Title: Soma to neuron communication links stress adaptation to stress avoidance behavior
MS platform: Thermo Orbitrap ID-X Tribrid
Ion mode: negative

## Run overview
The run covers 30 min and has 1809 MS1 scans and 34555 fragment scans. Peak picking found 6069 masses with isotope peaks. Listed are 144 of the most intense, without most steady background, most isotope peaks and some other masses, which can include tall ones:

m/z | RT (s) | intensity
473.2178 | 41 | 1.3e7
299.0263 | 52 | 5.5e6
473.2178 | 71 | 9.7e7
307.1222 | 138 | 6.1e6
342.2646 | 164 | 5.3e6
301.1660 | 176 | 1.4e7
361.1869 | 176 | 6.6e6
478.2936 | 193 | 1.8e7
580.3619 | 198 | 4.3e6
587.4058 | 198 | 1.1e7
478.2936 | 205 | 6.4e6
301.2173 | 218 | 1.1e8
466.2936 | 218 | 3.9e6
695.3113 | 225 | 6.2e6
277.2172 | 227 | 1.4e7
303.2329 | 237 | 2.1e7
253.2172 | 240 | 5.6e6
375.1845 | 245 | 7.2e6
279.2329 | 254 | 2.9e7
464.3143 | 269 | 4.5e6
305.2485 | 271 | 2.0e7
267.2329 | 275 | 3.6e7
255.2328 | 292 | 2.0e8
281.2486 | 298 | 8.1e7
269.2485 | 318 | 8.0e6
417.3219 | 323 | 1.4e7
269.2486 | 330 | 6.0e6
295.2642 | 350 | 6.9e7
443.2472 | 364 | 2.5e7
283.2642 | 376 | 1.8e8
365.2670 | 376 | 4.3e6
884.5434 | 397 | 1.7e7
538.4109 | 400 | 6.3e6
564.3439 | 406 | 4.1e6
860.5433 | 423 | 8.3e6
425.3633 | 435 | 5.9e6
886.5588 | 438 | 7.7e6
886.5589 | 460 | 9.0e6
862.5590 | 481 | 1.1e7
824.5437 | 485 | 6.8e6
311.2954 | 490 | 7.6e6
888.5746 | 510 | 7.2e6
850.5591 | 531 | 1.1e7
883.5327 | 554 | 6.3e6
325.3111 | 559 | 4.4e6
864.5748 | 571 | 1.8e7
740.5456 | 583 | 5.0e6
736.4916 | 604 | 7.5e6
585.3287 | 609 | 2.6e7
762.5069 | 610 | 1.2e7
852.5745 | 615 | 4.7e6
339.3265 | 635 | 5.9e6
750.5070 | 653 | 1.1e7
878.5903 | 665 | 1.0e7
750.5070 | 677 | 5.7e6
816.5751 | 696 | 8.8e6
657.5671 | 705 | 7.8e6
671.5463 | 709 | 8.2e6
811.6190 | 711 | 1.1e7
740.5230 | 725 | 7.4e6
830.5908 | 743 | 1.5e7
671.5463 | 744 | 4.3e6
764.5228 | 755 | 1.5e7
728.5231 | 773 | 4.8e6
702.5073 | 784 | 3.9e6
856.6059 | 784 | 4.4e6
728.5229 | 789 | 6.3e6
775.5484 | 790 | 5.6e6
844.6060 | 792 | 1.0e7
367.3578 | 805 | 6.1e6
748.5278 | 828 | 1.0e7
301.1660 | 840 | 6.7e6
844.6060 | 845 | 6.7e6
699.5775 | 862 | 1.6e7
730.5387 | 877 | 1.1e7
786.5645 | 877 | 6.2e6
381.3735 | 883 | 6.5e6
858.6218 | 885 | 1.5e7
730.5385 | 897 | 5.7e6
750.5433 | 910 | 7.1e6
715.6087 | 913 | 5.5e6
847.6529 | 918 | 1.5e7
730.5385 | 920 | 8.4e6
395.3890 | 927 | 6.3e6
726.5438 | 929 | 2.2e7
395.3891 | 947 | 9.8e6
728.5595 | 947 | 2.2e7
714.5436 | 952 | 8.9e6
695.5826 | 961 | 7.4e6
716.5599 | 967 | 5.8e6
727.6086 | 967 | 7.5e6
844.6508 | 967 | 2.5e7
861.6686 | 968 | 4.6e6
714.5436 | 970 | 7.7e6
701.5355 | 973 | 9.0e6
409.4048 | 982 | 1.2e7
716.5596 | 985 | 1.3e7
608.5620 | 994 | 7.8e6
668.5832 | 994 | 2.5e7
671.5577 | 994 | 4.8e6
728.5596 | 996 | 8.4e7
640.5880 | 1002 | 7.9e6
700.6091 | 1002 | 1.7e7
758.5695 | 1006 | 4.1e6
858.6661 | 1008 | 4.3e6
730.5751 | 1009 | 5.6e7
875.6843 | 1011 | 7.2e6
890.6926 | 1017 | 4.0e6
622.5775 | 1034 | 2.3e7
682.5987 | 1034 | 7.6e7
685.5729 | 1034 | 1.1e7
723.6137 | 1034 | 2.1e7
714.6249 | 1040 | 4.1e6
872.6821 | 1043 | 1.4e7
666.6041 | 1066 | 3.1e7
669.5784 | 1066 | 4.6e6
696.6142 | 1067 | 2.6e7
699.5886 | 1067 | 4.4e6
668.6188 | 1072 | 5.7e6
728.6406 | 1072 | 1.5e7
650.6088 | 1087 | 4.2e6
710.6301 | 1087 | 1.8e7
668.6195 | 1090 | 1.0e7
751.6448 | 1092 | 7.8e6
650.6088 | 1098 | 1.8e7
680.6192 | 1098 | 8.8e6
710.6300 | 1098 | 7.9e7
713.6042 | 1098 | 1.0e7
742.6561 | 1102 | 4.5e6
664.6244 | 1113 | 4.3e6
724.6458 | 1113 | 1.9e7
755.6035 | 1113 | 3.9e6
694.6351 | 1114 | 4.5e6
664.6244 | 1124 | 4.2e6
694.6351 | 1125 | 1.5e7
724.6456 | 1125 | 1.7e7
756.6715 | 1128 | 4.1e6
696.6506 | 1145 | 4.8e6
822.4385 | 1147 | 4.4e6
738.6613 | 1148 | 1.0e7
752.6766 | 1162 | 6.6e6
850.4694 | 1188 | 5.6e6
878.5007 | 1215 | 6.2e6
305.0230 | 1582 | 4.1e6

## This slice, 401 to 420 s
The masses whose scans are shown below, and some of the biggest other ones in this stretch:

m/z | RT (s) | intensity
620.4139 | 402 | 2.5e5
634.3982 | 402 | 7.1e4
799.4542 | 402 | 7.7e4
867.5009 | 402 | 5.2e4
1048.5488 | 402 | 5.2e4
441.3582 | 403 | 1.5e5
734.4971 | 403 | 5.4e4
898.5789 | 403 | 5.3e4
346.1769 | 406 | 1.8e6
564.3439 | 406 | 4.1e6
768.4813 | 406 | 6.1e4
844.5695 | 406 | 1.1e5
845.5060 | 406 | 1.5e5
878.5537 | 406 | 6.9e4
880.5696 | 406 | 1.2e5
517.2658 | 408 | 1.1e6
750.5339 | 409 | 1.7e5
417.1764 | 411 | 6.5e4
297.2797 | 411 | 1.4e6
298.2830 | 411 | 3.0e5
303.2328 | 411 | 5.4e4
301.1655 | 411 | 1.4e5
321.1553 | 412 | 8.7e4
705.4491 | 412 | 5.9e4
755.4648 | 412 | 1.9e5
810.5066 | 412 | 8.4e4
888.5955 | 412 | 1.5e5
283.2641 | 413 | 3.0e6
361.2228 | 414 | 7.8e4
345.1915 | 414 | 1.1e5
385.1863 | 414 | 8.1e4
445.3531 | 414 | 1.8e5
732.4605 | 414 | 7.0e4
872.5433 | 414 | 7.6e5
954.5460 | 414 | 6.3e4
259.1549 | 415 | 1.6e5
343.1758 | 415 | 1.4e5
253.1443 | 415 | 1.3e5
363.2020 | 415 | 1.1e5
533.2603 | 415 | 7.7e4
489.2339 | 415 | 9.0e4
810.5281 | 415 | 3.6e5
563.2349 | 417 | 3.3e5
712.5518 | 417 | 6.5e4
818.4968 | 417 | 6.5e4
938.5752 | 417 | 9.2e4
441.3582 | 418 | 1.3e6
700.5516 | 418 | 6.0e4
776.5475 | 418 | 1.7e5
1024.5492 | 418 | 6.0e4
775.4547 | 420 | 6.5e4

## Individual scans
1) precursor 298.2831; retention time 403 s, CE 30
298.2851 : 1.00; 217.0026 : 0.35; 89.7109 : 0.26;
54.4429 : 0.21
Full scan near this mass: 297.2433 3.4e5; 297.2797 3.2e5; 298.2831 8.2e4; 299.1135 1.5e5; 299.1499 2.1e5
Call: Ion formula probably C19H37O2-. The selected precursor is its M+1 isotope peak. The spectrum may be mixed.

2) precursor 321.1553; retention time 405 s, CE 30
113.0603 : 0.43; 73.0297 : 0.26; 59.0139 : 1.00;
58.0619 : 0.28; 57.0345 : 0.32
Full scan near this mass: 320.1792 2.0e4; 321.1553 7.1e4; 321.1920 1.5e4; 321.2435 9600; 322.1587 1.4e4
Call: Composition C14H25O8-; not identified further.
Fragment ions: 57.0345 = C3H5O- | 59.0139 = C2H3O2- | 73.0297 = C3H5O2- | 113.0603 = C6H9O2-

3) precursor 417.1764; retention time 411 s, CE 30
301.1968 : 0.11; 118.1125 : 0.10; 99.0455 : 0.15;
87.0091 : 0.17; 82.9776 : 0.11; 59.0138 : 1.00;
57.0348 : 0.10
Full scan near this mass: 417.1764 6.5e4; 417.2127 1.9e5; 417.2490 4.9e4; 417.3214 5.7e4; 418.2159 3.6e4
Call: Composition C19H29O10-; not identified further.
Fragment ions: 57.0348 = C3H5O- | 59.0138 = C2H3O2- | 87.0091 = C3H3O3- | 99.0455 = C5H7O2-

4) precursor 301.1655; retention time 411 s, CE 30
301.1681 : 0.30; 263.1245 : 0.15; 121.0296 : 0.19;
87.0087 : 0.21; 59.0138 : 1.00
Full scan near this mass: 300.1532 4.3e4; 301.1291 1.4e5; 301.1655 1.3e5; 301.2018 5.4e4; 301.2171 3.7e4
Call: Composition C15H25O6-; not identified further.
Fragment ions: 59.0138 = C2H3O2- | 87.0087 = C3H3O3- | 121.0296 = C7H5O2- | 301.1681 = C15H25O6- (precursor)

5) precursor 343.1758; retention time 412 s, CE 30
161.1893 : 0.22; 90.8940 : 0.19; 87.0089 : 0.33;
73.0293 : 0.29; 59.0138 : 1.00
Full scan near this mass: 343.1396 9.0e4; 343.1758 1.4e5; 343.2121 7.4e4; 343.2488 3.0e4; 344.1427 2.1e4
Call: Composition C17H27O7-; not identified further.
Fragment ions: 59.0138 = C2H3O2- | 73.0293 = C3H5O2- | 87.0089 = C3H3O3-

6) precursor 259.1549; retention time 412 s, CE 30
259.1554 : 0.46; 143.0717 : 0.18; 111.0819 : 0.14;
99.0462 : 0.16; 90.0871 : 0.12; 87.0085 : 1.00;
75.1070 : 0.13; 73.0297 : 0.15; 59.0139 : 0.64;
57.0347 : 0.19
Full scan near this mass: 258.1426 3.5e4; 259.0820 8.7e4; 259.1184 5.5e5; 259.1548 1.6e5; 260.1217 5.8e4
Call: Composition C13H23O5-; not identified further.
Fragment ions: 57.0347 = C3H5O- | 59.0139 = C2H3O2- | 73.0297 = C3H5O2- | 87.0085 = C3H3O3- | 111.0819 = C7H11O- | 143.0717 = C7H11O3- | 259.1554 = C13H23O5- (precursor)

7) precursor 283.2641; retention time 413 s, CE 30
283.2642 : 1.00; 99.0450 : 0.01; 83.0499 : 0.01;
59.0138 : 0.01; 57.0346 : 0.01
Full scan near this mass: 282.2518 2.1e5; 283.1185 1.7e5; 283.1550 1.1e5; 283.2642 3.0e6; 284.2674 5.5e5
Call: Composition C18H35O2-; not identified further. May be an in-source fragment.
Fragment ions: 57.0346 = C3H5O- | 59.0138 = C2H3O2- | 83.0499 = C5H7O- | 99.0450 = C5H7O2- | 283.2642 = C18H35O2- (precursor)

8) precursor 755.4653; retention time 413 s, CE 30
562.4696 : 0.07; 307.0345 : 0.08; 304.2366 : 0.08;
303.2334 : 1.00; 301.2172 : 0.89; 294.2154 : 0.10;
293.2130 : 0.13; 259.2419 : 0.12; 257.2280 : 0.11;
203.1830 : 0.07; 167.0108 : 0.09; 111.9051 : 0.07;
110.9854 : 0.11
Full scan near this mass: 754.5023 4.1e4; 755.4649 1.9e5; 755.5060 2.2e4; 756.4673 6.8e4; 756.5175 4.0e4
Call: C44H68O8P-; most likely C44H69O8P as [M-H]-. No structure assigned. Class: Glycerophospholipids.
Candidates for C44H69O8P [M-H]-, with the chance of each: CCC=CCC=CCC=CCC=CCC=CCCCC(=O)OC(COC(=O)CCCC=CCC=CCC=CCC=CCCCCC)COP(=O)(O)OC (in silico) (0.15) | not listed (0.85)
Fragment ions: 110.9854 = CH4O4P- | 167.0108 = C4H8O5P- | 257.2280 = C19H29- | 293.2130 = C18H29O3- | 301.2172 = C20H29O2- | 303.2334 = C20H31O2-

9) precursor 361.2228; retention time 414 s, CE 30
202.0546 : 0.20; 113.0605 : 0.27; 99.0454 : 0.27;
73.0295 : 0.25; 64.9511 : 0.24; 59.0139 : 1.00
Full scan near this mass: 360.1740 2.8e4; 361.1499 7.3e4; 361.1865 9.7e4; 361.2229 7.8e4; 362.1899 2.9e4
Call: Composition C18H33O7-; not identified further.
Fragment ions: 59.0139 = C2H3O2- | 73.0295 = C3H5O2- | 99.0454 = C5H7O2- | 113.0605 = C6H9O2-

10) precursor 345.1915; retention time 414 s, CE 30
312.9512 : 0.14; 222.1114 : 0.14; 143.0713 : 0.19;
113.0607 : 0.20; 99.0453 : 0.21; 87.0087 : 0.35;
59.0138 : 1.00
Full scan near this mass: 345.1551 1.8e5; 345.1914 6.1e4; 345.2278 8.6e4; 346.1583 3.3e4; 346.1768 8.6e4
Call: Composition C17H29O7-; not identified further.
Fragment ions: 59.0138 = C2H3O2- | 87.0087 = C3H3O3- | 99.0453 = C5H7O2- | 113.0607 = C6H9O2- | 143.0713 = C7H11O3-

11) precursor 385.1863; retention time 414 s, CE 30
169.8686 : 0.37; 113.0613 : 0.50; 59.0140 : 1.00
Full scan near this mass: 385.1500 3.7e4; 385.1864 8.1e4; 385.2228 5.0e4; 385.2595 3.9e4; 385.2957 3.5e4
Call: Composition C19H29O8-; not identified further.
Fragment ions: 59.0140 = C2H3O2- | 113.0613 = C6H9O2-

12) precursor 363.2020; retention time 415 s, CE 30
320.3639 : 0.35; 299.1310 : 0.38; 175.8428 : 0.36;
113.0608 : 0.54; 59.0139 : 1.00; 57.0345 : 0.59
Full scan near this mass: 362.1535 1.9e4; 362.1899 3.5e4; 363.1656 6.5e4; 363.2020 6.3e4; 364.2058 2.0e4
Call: Ion formula probably C17H31O8-. The spectrum may be mixed.
Fragment ions: 57.0345 = C3H5O- | 59.0139 = C2H3O2- | 113.0608 = C6H9O2-

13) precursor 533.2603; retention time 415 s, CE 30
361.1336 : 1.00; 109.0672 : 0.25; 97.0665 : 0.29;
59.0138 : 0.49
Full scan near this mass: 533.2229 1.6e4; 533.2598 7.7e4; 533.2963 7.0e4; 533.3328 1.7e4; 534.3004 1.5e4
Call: Ion formula probably C25H41O12-. Another ion of the same compound would help confirm this. The spectrum may be mixed.

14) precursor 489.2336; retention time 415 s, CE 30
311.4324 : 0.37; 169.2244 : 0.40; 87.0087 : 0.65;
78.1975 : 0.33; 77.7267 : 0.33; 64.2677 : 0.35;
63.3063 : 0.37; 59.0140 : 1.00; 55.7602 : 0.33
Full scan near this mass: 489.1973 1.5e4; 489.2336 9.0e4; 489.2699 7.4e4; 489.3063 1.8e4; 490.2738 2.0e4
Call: Ion formula probably C23H37O11-. Another ion of the same compound would help confirm this. Much of the strong signal is not assigned to this ion. The spectrum may be mixed.

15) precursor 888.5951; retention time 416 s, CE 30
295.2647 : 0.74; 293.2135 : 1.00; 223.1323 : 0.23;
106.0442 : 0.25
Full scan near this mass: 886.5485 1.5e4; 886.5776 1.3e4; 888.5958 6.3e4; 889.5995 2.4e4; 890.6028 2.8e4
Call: A weak lead: PC 38:3;O2, C46H86NO10P, [M+HCOO]-.
Fragment ions: 295.2647 = C19H35O2-

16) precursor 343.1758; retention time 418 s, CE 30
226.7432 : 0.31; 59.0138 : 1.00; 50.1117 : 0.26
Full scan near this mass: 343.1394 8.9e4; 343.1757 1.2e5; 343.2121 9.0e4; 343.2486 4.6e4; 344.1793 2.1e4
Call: Composition C17H27O7-; not identified further. A better scan would help confirm this. The spectrum may be mixed.
Fragment ions: 59.0138 = C2H3O2-

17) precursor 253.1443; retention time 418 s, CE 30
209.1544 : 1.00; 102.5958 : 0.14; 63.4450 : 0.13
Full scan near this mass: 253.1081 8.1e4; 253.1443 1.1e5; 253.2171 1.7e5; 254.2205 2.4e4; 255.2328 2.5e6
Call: C14H21O4-; most likely C14H22O4 as [M-H]-. No structure assigned. A better scan would help confirm this. The spectrum may be mixed.
Candidates for C14H22O4 [M-H]-, with the chance of each: C=C1C(=O)OC(CCCCCCCC)C1C(=O)O (0.23) | 4-methyl-2-octyl-5-oxo-2H-furan-3-carboxylic acid, CCCCCCCCC1OC(=O)C(C)=C1C(=O)O (0.03) | not listed (0.74)
Fragment ions: 209.1544 = C13H21O2- (CO2 lost)

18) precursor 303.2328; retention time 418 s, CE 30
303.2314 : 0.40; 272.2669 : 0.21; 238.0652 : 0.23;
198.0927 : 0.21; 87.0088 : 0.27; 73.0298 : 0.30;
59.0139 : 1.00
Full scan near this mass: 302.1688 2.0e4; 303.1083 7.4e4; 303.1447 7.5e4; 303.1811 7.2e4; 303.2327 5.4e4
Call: Ion formula probably C20H31O2-. May be an in-source fragment. The spectrum may be mixed.
Fragment ions: 59.0139 = C2H3O2- | 73.0298 = C3H5O2- | 303.2314 = C20H31O2- (precursor)

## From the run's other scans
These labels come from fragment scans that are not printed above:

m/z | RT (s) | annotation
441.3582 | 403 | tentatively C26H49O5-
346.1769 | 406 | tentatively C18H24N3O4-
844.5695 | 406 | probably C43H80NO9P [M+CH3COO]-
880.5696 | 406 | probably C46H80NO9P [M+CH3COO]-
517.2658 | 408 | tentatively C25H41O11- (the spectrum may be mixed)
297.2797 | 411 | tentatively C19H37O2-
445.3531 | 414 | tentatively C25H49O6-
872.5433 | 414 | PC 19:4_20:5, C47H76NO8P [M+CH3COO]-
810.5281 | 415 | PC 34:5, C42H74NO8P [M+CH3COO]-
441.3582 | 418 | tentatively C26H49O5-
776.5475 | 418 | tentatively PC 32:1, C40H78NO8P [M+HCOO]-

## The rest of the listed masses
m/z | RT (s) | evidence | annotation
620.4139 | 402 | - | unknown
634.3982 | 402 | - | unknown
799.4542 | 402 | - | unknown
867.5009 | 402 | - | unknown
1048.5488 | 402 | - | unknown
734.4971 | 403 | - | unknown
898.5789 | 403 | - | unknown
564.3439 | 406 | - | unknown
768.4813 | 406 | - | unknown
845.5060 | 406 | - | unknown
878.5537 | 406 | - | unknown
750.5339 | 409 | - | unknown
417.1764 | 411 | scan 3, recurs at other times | C19H29O10- (perhaps background, or a peak's tail)
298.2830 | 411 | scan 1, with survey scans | probably an isotope peak of 297.2797
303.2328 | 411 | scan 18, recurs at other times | tentatively C20H31O2- (the spectrum may be mixed) (perhaps background, or a peak's tail)
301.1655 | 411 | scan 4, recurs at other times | C15H25O6- (perhaps background, or a peak's tail)
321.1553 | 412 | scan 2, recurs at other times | C14H25O8- (perhaps background, or a peak's tail)
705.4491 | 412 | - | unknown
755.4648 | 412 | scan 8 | probably C44H69O8P [M-H]-
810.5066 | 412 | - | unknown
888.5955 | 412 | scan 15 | tentatively PC 38:3;O2, C46H86NO10P [M+HCOO]-
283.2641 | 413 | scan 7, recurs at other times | C18H35O2- (perhaps background, or a peak's tail)
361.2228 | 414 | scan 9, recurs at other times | C18H33O7- (perhaps background, or a peak's tail)
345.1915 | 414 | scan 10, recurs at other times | C17H29O7- (perhaps background, or a peak's tail)
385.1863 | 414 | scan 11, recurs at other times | C19H29O8- (perhaps background, or a peak's tail)
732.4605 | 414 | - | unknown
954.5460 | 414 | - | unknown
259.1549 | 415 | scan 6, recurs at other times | C13H23O5- (perhaps background, or a peak's tail)
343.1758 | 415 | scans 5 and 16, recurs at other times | C17H27O7- (perhaps background, or a peak's tail)
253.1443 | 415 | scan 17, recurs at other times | probably C14H22O4 [M-H]- (the spectrum may be mixed) (perhaps background, or a peak's tail)
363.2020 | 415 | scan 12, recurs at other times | tentatively C17H31O8- (the spectrum may be mixed) (perhaps background, or a peak's tail)
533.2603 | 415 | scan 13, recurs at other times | tentatively C25H41O12- (the spectrum may be mixed) (perhaps background, or a peak's tail)
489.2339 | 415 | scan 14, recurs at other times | tentatively C23H37O11- (the spectrum may be mixed) (perhaps background, or a peak's tail)
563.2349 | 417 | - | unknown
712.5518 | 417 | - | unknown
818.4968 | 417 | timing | probably [M-H+HCOONa]- of the molecule that gives 810.5281 (PC 34:5)
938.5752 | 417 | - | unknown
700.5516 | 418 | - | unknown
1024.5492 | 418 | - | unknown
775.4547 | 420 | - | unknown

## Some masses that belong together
- At 415 s, 2 masses probably come from one molecule, PC 34:5 (C42H74NO8P): 810.5281 [M+CH3COO]- and 818.4968 [M-H+HCOONa]-.